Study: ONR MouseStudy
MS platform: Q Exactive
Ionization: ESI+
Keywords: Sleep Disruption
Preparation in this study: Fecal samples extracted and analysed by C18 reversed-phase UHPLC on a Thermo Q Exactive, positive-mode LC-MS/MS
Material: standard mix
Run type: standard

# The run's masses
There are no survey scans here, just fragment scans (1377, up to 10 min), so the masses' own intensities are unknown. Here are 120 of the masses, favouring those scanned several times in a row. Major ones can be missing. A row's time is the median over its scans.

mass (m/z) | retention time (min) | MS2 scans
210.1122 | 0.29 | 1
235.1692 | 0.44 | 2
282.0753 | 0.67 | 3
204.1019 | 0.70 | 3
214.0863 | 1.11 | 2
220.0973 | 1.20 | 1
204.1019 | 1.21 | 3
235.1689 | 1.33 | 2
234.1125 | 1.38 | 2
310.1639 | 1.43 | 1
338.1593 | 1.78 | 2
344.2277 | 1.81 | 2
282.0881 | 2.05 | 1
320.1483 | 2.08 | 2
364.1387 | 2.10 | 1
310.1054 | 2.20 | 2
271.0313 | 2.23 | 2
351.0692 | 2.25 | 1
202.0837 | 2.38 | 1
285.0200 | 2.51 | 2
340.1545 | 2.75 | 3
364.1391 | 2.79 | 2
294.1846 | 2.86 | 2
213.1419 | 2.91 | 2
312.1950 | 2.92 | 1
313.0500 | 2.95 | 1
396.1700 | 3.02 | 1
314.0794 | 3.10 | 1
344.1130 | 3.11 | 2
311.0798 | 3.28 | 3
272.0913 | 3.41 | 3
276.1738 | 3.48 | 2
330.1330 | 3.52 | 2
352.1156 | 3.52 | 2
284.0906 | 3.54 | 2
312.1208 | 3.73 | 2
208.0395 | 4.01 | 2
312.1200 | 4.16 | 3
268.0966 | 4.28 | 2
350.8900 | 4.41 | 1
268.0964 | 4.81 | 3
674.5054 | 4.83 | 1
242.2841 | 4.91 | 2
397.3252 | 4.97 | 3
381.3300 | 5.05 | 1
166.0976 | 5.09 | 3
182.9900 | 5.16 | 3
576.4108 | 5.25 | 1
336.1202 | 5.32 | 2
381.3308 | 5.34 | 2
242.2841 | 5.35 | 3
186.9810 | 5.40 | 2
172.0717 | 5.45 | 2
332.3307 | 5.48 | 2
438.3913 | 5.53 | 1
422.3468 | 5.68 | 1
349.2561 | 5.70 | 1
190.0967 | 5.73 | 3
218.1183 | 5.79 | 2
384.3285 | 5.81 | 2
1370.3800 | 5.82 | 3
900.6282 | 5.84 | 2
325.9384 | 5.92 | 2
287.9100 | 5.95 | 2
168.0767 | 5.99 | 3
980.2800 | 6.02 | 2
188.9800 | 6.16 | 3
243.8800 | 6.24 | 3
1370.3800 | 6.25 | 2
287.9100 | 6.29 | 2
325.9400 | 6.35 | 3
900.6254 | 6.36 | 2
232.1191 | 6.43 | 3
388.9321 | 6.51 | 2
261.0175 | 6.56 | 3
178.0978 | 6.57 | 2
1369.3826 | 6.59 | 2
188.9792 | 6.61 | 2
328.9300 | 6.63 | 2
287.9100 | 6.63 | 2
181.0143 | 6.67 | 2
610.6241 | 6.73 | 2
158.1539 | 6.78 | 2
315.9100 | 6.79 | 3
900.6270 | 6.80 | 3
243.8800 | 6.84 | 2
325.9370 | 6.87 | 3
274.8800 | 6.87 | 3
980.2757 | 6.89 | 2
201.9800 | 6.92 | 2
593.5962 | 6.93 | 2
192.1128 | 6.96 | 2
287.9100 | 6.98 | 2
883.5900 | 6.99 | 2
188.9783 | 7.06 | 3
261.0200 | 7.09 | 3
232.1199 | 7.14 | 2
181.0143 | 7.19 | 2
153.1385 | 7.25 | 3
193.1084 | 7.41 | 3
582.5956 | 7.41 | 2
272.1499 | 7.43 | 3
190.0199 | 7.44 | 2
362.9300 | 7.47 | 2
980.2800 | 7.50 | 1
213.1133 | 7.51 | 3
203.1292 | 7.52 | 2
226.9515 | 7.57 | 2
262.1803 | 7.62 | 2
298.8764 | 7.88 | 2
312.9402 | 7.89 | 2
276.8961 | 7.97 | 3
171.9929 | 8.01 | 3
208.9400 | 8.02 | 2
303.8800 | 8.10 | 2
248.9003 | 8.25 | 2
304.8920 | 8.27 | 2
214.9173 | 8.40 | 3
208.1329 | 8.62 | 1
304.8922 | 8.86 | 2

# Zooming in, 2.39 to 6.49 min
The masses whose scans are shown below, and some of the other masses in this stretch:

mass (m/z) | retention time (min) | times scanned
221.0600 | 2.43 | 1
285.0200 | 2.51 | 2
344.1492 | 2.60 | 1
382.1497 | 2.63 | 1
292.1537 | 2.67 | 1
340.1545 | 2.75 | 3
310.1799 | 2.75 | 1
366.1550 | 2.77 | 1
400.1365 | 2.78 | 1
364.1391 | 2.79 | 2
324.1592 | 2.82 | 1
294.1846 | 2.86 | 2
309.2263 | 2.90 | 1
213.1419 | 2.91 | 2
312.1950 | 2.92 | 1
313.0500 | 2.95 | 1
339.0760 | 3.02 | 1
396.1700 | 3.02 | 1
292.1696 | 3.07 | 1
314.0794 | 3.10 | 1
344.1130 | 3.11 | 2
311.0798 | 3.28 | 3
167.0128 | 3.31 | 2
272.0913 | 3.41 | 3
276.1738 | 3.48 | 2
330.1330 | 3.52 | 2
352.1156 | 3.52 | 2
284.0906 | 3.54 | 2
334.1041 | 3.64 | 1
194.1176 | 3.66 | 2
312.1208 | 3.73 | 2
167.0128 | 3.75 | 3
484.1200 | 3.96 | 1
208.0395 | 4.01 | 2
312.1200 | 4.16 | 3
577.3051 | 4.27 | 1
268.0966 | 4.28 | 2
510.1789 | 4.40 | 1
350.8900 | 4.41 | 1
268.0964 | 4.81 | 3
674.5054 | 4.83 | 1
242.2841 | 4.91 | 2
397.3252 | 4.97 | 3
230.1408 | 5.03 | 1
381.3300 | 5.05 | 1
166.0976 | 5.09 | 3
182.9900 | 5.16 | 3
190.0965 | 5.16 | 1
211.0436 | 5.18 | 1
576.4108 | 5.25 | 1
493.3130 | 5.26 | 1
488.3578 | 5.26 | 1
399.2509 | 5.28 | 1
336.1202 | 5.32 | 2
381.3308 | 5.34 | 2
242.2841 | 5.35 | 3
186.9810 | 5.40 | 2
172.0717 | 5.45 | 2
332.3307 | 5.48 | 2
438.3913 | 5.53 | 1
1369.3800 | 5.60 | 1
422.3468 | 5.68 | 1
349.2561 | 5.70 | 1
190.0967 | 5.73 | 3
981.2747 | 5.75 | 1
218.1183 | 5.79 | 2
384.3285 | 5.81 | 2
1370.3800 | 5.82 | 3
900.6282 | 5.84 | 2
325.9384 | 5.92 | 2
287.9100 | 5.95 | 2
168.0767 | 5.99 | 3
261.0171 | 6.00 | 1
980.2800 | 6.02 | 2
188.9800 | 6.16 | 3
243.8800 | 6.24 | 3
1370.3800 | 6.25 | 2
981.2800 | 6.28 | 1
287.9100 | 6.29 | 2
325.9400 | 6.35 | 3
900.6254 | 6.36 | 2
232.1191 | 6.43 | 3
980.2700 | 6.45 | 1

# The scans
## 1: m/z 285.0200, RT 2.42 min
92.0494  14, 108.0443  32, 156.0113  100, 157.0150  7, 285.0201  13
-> C10H9ClN4O2S, seen as [M+H]+. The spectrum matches Sulfachloropyridazine, Nc1ccc(S(=O)(=O)Nc2ccc(Cl)nn2)cc1 (MSI level 2). Could also be Sulfaclozine (Nc1ccc(S(=O)(=O)Nc2cncc(Cl)n2)cc1).
Peak formulas, by exact mass:
  285.0201 = precursor
  156.0113 = C6H6NO2S+
  108.0443 = C6H6NO+
  92.0494 = C6H6N+

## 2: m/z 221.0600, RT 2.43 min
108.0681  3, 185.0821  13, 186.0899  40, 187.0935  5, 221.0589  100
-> Ion C10H10ClN4+, likely [M+H]+ of C10H9ClN4; structure open. Confidence 0.98.
Peak formulas, by exact mass:
  221.0589 = precursor
  186.0899 = C10H10N4+•
  185.0821 = C10H9N4+ (loss of HCl)
Possible structures for C10H9ClN4 [M+H]+ (probability):
  0.29 4-N-(6-chloropyridazin-3-yl)benzene-1,4-diamine, Nc1ccc(Nc2ccc(Cl)nn2)cc1
  0.04 4-N-(5-chloropyrimidin-2-yl)benzene-1,4-diamine, Nc1ccc(Nc2ncc(Cl)cn2)cc1
  0.03 Nc1ccc(Nc2nccc(Cl)n2)cc1 (in silico)
  0.64 not listed

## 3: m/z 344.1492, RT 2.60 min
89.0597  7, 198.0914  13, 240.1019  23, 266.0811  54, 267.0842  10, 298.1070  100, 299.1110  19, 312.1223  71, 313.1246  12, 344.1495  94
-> Ion C19H22NO5+, likely [M+H]+ of C19H21NO5; structure open. Confidence 0.92.
Peak formulas, by exact mass:
  344.1495 = precursor
  312.1223 = C18H18NO4+ (loss of CH4O)
  298.1070 = C17H16NO4+ (loss of C2H6O)
  266.0811 = C16H12NO3+
  240.1019 = C15H14NO2+
  198.0914 = C13H12NO+

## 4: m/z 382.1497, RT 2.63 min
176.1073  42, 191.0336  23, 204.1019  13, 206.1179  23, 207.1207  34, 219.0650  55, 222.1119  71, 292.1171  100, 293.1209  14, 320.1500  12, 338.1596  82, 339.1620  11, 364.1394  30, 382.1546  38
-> Ion C18H24NO8+, likely [M+H]+ of C18H23NO8; structure open. Confidence 0.83.
Peak formulas, by exact mass:
  364.1394 = C18H22NO7+ (loss of H2O)
  338.1596 = C17H24NO6+ (loss of CO2)
  320.1500 = C17H22NO5+ (loss of CH2O3)
  292.1171 = C15H18NO5+ (loss of C3H6O3)
  222.1119 = C12H16NO3+
  219.0650 = C12H11O4+
  206.1179 = C12H16NO2+
  204.1019 = C12H14NO2+
  191.0336 = C10H7O4+
  176.1073 = C11H14NO+

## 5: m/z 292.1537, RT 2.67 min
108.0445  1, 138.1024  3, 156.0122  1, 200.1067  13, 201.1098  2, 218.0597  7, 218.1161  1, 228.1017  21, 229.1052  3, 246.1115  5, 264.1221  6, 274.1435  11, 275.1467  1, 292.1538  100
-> Ion C16H22NO4+, likely [M+H]+ of C16H21NO4; structure open. Confidence 0.95.
Peak formulas, by exact mass:
  292.1538 = precursor
  274.1435 = C16H20NO3+ (loss of H2O)
  264.1221 = C14H18NO4+ (loss of C2H4)
  246.1115 = C14H16NO3+ (loss of C2H6O)
  228.1017 = C14H14NO2+
  200.1067 = C13H14NO+ (loss of C3H8O3)
  108.0445 = C6H6NO+

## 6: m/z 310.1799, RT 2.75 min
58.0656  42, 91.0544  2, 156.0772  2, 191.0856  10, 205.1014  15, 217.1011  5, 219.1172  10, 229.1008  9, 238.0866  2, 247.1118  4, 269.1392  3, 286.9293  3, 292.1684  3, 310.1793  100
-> Ion formula C20H24NO2+; adduct and structure open. Confidence 1.00.
Peak formulas, by exact mass:
  310.1793 = precursor
  292.1684 = C20H22NO+ (loss of H2O)
  247.1118 = C18H15O+
  238.0866 = C15H12NO2+ (loss of C5H12)
  229.1008 = C18H13+
  219.1172 = C17H15+ (loss of C3H9NO2)
  217.1011 = C17H13+
  205.1014 = C16H13+
  191.0856 = C15H11+
  91.0544 = C7H7+
  58.0656 = C3H8N+

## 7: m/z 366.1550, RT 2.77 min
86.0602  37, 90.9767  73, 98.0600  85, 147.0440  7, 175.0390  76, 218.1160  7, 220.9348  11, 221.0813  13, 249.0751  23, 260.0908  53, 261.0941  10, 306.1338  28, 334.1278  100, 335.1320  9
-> Ion C18H24NO7+, likely [M+H]+ of C18H23NO7; structure open. Confidence 0.93.
Peak formulas, by exact mass:
  334.1278 = C17H20NO6+ (loss of CH4O)
  306.1338 = C16H20NO5+ (loss of C2H4O2)
  260.0908 = C14H14NO4+
  249.0751 = C13H13O5+
  221.0813 = C12H13O4+
  175.0390 = C10H7O3+
  147.0440 = C9H7O2+
  98.0600 = C5H8NO+
  86.0602 = C4H8NO+

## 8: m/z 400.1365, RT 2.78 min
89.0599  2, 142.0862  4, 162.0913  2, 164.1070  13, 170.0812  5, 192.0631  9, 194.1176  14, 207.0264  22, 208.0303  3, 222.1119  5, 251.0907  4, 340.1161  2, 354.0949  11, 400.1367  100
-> Ion formula C19H23NNaO7+; adduct and structure open. Another ion of the same compound would help confirm this. Confidence 0.94.
Peak formulas, by exact mass:
  400.1367 = precursor
  354.0949 = C17H17NNaO6+ (loss of C2H6O)
  340.1161 = C17H19NNaO5+ (loss of C2H4O2)
  222.1119 = C12H16NO3+
  207.0264 = C8H8NaO5+
  194.1176 = C11H16NO2+
  192.0631 = C8H11NNaO3+
  170.0812 = C8H12NO3+
  164.1070 = C10H14NO+
  162.0913 = C10H12NO+
  142.0862 = C7H12NO2+
  89.0599 = C4H9O2+

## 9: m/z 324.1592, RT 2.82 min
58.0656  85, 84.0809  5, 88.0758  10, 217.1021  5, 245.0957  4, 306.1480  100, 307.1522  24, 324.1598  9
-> Ion C20H22NO3+, likely [M+H]+ of C20H21NO3; structure open. Confidence 0.87.
Peak formulas, by exact mass:
  324.1598 = precursor
  306.1480 = C20H20NO2+ (loss of H2O)
  245.0957 = C18H13O+
  217.1021 = C17H13+
  88.0758 = C4H10NO+
  84.0809 = C5H10N+
  58.0656 = C3H8N+

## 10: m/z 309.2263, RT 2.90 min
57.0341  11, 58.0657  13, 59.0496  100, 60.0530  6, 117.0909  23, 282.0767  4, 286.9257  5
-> Ion C15H33O6+, likely [M+H]+ of C15H32O6; structure open. Confidence 0.98.
Peak formulas, by exact mass:
  117.0909 = C6H13O2+
  59.0496 = C3H7O+
  57.0341 = C3H5O+
Possible structures for C15H32O6 [M+H]+ (probability):
  0.28 PPG (5), CC(O)COC(C)COC(C)COC(C)COC(C)CO
  0.08 CC(O)COCC(C)OC(C)COCC(C)OC(C)CO
  0.04 CC(O)COC(C)COCC(C)OCC(C)OCC(C)O
  0.03 OCCCOCCCOCCCOCCCOCCCO
  0.57 not listed

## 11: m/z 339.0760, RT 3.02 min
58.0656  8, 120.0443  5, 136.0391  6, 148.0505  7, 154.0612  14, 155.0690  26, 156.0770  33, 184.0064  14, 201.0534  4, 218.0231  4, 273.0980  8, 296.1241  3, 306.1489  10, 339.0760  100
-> Ion C13H15N4O5S+, likely [M+H]+ of C13H14N4O5S; structure open. Confidence 0.98.
Peak formulas, by exact mass:
  339.0760 = precursor
  273.0980 = C13H13N4O3+ (loss of H2O2S)
  218.0231 = C6H8N3O4S+
  184.0064 = C7H6NO3S+
  156.0770 = C6H10N3O2+
  155.0690 = C6H9N3O2+•
  154.0612 = C6H8N3O2+
  148.0505 = C7H6N3O+
  136.0391 = C7H6NO2+
  120.0443 = C7H6NO+
  58.0656 = C3H8N+
Possible structures for C13H14N4O5S [M+H]+ (probability):
  0.49 COc1cc(NS(=O)(=O)c2ccc(NC=O)cc2)nc(OC)n1
  0.06 COc1cc(OC)nc(NS(=O)(=O)c2ccc(NC=O)cc2)n1 (in silico)
  0.45 not listed

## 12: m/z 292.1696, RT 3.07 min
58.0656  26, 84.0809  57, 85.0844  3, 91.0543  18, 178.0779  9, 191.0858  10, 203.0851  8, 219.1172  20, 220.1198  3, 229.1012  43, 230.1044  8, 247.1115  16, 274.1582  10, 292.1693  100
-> Ion C20H22NO+, likely [M+H]+ of C20H21NO; structure open. Confidence 0.91.
Peak formulas, by exact mass:
  292.1693 = precursor
  274.1582 = C20H20N+ (loss of H2O)
  247.1115 = C18H15O+ (loss of C2H7N)
  229.1012 = C18H13+
  219.1172 = C17H15+ (loss of C3H7NO)
  203.0851 = C16H11+ (loss of C4H11NO)
  191.0858 = C15H11+
  178.0779 = C14H10+•
  91.0543 = C7H7+
  84.0809 = C5H10N+
  58.0656 = C3H8N+
Possible structures for C20H21NO [M+H]+ (probability):
  0.24 CN(C)CCC=C1c2ccccc2C2OC2c2ccccc21
  0.14 CN(C)CCC=C1c2ccccc2CC(=O)c2ccccc21 (in silico)
  0.62 not listed

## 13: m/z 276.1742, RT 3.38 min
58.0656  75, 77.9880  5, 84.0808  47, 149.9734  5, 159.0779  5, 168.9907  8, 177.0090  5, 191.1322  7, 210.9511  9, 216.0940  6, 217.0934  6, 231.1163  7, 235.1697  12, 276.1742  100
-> Formula candidates: C20H22N+ 0.95. If right, neutral C20H21N, [M+H]+. Under C20H22N+: assigned product ions: 231.1163 C18H15+, 84.0808 C5H10N+, 58.0656 C3H8N+. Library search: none.

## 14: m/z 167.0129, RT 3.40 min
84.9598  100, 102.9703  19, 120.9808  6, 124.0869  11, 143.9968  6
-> Likely inorganic or metal-containing ion. Confidence 0.80.

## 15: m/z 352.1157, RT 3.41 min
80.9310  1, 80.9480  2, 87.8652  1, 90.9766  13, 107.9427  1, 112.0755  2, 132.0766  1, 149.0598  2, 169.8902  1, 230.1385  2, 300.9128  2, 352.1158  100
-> Ion formula C18H19NNaO5+; adduct and structure open. Another ion of the same compound would help confirm this.

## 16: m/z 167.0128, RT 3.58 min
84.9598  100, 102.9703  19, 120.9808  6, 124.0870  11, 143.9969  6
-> Likely inorganic or metal-containing ion. Confidence 0.80.

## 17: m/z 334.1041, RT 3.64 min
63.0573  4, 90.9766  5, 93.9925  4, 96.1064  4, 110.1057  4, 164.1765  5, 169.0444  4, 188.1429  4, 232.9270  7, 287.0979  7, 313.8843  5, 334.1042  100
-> Ion formula C18H17NNaO4+; adduct and structure open. Another ion of the same compound would help confirm this.

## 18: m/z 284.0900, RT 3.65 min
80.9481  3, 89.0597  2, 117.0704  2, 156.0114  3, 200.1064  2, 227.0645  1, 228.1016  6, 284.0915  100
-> Fragments with one fitting formula: 117.0704 C9H9+, 89.0597 C4H9O2+. Commonly read as 89.0597 (polyethylene glycol unit), though other structures fit. No formula scored well. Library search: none.

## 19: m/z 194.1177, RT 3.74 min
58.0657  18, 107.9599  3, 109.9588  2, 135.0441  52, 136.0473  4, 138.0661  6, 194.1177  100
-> Ion C11H16NO2+, likely [M]+ of C11H16NO2; structure open. Confidence 0.86.
Peak formulas, by exact mass:
  194.1177 = precursor
  135.0441 = C8H7O2+ (loss of C3H9N)
  58.0657 = C3H8N+
Possible structures for C11H16NO2 [M]+ (probability):
  0.56 (4-carboxyphenyl)methyl-trimethylazanium, C[N+](C)(C)Cc1ccc(C(=O)O)cc1
  0.06 (3-carboxyphenyl)methyl-trimethylazanium, C[N+](C)(C)Cc1cccc(C(=O)O)c1
  0.38 not listed

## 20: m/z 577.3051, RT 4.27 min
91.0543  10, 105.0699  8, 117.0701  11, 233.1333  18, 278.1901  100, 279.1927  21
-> Fragments with one fitting formula: 117.0701 C9H9+, 105.0699 C8H9+, 91.0543 C7H7+. No formula scored well. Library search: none.

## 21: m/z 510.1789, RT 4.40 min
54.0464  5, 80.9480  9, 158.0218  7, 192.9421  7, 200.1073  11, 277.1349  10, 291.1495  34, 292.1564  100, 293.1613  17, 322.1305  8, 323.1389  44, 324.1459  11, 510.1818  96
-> Formula candidates: C24H32NO9S+ 0.11. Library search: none.

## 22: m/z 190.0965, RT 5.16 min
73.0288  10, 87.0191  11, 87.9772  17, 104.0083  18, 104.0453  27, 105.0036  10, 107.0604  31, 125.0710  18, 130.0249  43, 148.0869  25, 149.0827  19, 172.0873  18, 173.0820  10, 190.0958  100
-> Precursor loses H2O to 172.0873, C2H2O to 148.0869. Fragments with one fitting formula: 107.0604 C6H7N2+. No formula scored well. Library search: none.

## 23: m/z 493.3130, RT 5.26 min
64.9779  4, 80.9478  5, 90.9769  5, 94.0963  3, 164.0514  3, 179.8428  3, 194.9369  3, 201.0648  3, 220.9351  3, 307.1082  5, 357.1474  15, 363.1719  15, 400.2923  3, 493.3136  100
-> Ion formula C26H46NaO7+; adduct and structure open. Another ion of the same compound would help confirm this.

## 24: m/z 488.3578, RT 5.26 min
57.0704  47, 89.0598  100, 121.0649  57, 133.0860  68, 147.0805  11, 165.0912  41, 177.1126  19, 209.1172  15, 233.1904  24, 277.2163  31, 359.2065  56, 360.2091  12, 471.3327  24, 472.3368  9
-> [M+NH4]+ of C26H46O7, probably CC(C)(C)CC(C)(C)c1ccc(OCCOCCOCCOCCOCCOCCO)cc1. Confidence 0.78.
Peak formulas, by exact mass:
  471.3327 = C26H47O7+ (loss of NH3)
  359.2065 = C18H31O7+ (*c1ccc(OCCOCCOCCOCCOCCOCCO)cc1)
  233.1904 = C16H25O+ (*CCOc1ccc(C(C)(C)CC(C)(C)C)cc1)
  209.1172 = C12H17O3+
  165.0912 = C10H13O2+
  147.0805 = C10H11O+
  121.0649 = C8H9O+
  57.0704 = C4H9+ (*C(C)(C)C)
Possible structures for C26H46O7 [M+NH4]+ (probability):
  0.78 CC(C)(C)CC(C)(C)c1ccc(OCCOCCOCCOCCOCCOCCO)cc1
  0.22 not listed

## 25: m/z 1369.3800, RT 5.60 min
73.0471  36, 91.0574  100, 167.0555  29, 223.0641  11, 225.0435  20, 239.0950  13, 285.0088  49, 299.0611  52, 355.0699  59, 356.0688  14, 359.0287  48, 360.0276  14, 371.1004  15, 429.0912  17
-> Likely siloxane background ion. Confidence 0.95.

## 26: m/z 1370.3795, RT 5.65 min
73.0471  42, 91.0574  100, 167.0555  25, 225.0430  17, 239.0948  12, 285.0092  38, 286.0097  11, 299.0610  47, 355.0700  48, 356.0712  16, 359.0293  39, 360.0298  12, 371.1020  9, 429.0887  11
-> Likely siloxane background ion. Confidence 0.95.

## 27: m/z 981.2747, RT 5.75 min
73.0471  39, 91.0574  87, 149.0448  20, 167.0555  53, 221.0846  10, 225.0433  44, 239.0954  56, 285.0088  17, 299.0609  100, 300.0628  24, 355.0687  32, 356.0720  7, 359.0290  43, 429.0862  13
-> Likely siloxane background ion. Confidence 0.95.

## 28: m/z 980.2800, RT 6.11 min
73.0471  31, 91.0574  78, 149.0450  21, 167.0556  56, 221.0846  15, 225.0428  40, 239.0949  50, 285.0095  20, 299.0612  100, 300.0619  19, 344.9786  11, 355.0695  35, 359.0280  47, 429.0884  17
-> Likely siloxane background ion. Confidence 0.95.

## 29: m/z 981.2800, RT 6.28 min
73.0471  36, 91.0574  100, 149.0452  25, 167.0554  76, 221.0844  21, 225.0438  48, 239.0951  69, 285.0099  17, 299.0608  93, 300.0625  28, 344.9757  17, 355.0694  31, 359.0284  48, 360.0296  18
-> Likely siloxane background ion. Confidence 0.95.

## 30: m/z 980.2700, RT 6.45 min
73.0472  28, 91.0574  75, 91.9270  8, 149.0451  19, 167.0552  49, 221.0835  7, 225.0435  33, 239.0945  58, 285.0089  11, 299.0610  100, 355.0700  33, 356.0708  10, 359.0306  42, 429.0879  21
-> Likely siloxane background ion. Confidence 0.95.

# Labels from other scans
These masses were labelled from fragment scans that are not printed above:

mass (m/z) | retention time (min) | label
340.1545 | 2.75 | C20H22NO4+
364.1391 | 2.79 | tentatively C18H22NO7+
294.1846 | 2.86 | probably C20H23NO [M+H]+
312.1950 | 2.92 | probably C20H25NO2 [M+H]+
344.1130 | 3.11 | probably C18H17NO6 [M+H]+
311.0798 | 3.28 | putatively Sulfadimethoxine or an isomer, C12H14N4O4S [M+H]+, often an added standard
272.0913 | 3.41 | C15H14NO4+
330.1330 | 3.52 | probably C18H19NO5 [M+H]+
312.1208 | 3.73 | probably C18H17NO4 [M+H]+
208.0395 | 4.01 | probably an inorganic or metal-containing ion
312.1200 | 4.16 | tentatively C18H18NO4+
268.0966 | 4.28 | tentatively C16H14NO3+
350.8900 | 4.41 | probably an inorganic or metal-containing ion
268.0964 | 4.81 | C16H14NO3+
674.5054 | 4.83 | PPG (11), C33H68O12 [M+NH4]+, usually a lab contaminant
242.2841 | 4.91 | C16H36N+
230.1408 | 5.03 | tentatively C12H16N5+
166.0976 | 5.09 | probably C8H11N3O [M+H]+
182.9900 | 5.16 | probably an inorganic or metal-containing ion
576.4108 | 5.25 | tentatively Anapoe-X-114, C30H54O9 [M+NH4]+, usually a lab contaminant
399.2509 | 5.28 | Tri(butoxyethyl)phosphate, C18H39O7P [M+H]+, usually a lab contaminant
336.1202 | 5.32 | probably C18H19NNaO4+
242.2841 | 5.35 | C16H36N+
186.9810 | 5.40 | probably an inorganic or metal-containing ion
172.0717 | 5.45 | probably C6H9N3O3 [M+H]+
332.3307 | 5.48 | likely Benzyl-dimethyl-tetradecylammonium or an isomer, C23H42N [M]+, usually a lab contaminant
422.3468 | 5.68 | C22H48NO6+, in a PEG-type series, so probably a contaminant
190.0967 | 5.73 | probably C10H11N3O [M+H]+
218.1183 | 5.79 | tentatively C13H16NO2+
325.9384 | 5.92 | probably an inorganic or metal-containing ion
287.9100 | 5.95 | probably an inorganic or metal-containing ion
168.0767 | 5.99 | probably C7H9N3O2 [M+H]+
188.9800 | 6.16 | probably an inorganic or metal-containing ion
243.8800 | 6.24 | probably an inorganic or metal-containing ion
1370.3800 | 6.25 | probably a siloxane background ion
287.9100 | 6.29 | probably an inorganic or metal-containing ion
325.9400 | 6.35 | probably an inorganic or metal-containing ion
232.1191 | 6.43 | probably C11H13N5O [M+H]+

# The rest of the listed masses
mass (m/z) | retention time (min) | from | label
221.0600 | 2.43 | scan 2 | probably C10H9ClN4 [M+H]+
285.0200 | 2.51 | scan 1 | putatively Sulfachloropyridazine or an isomer, C10H9ClN4O2S [M+H]+, often an added standard
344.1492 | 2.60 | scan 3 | probably C19H21NO5 [M+H]+
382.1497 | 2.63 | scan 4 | probably C18H23NO8 [M+H]+
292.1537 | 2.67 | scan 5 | probably C16H21NO4 [M+H]+
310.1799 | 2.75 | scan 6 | C20H24NO2+
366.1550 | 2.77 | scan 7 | probably C18H23NO7 [M+H]+
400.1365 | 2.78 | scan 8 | probably C19H23NNaO7+
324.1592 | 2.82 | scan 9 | probably C20H21NO3 [M+H]+
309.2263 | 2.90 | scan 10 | probably C15H32O6 [M+H]+
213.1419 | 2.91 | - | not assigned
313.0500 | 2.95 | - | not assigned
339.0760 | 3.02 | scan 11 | probably C13H14N4O5S [M+H]+
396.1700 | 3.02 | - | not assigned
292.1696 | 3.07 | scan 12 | probably C20H21NO [M+H]+
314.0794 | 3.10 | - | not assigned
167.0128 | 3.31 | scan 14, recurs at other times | probably an inorganic or metal-containing ion (perhaps background, or a peak's tail)
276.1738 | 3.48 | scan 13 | not assigned
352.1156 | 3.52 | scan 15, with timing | probably [M+Na]+ of the molecule that gives 330.1330 (C18H19NO5)
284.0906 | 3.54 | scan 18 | not assigned
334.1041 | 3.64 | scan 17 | probably C18H17NNaO4+
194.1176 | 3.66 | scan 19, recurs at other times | probably C11H16NO2 [M]+ (perhaps background, or a peak's tail)
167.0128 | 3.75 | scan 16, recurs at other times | probably an inorganic or metal-containing ion (perhaps background, or a peak's tail)
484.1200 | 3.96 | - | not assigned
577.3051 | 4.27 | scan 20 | not assigned
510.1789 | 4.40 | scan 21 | not assigned
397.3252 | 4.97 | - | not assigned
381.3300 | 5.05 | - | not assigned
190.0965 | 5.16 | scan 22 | not assigned
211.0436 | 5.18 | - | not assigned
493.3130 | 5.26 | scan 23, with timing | probably [M+Na]+ of the molecule that gives 488.3578 (C26H46O7), usually a lab contaminant
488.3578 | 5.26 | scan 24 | likely CC(C)(C)CC(C)(C)c1ccc(OCCOCCOCCOCCOCCOCCO)cc1, C26H46O7 [M+NH4]+, usually a lab contaminant
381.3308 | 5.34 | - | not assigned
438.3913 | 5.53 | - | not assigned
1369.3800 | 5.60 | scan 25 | probably a siloxane background ion
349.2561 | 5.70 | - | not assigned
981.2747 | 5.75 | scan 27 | probably a siloxane background ion
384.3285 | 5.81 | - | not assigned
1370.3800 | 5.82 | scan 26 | probably a siloxane background ion
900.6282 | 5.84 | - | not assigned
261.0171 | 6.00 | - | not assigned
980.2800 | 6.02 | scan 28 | probably a siloxane background ion
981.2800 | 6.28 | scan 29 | probably a siloxane background ion
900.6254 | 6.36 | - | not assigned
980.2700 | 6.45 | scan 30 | probably a siloxane background ion

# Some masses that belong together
- At 3.52 min, 2 masses probably come from one molecule, C18H19NO5: 330.1330 [M+H]+ and 352.1156 [M+Na]+.
- At 5.26 min, 2 masses probably come from one molecule, likely CC(C)(C)CC(C)(C)c1ccc(OCCOCCOCCOCCOCCOCCO)cc1 (C26H46O7), usually a lab contaminant: 488.3578 [M+NH4]+ and 493.3130 [M+Na]+.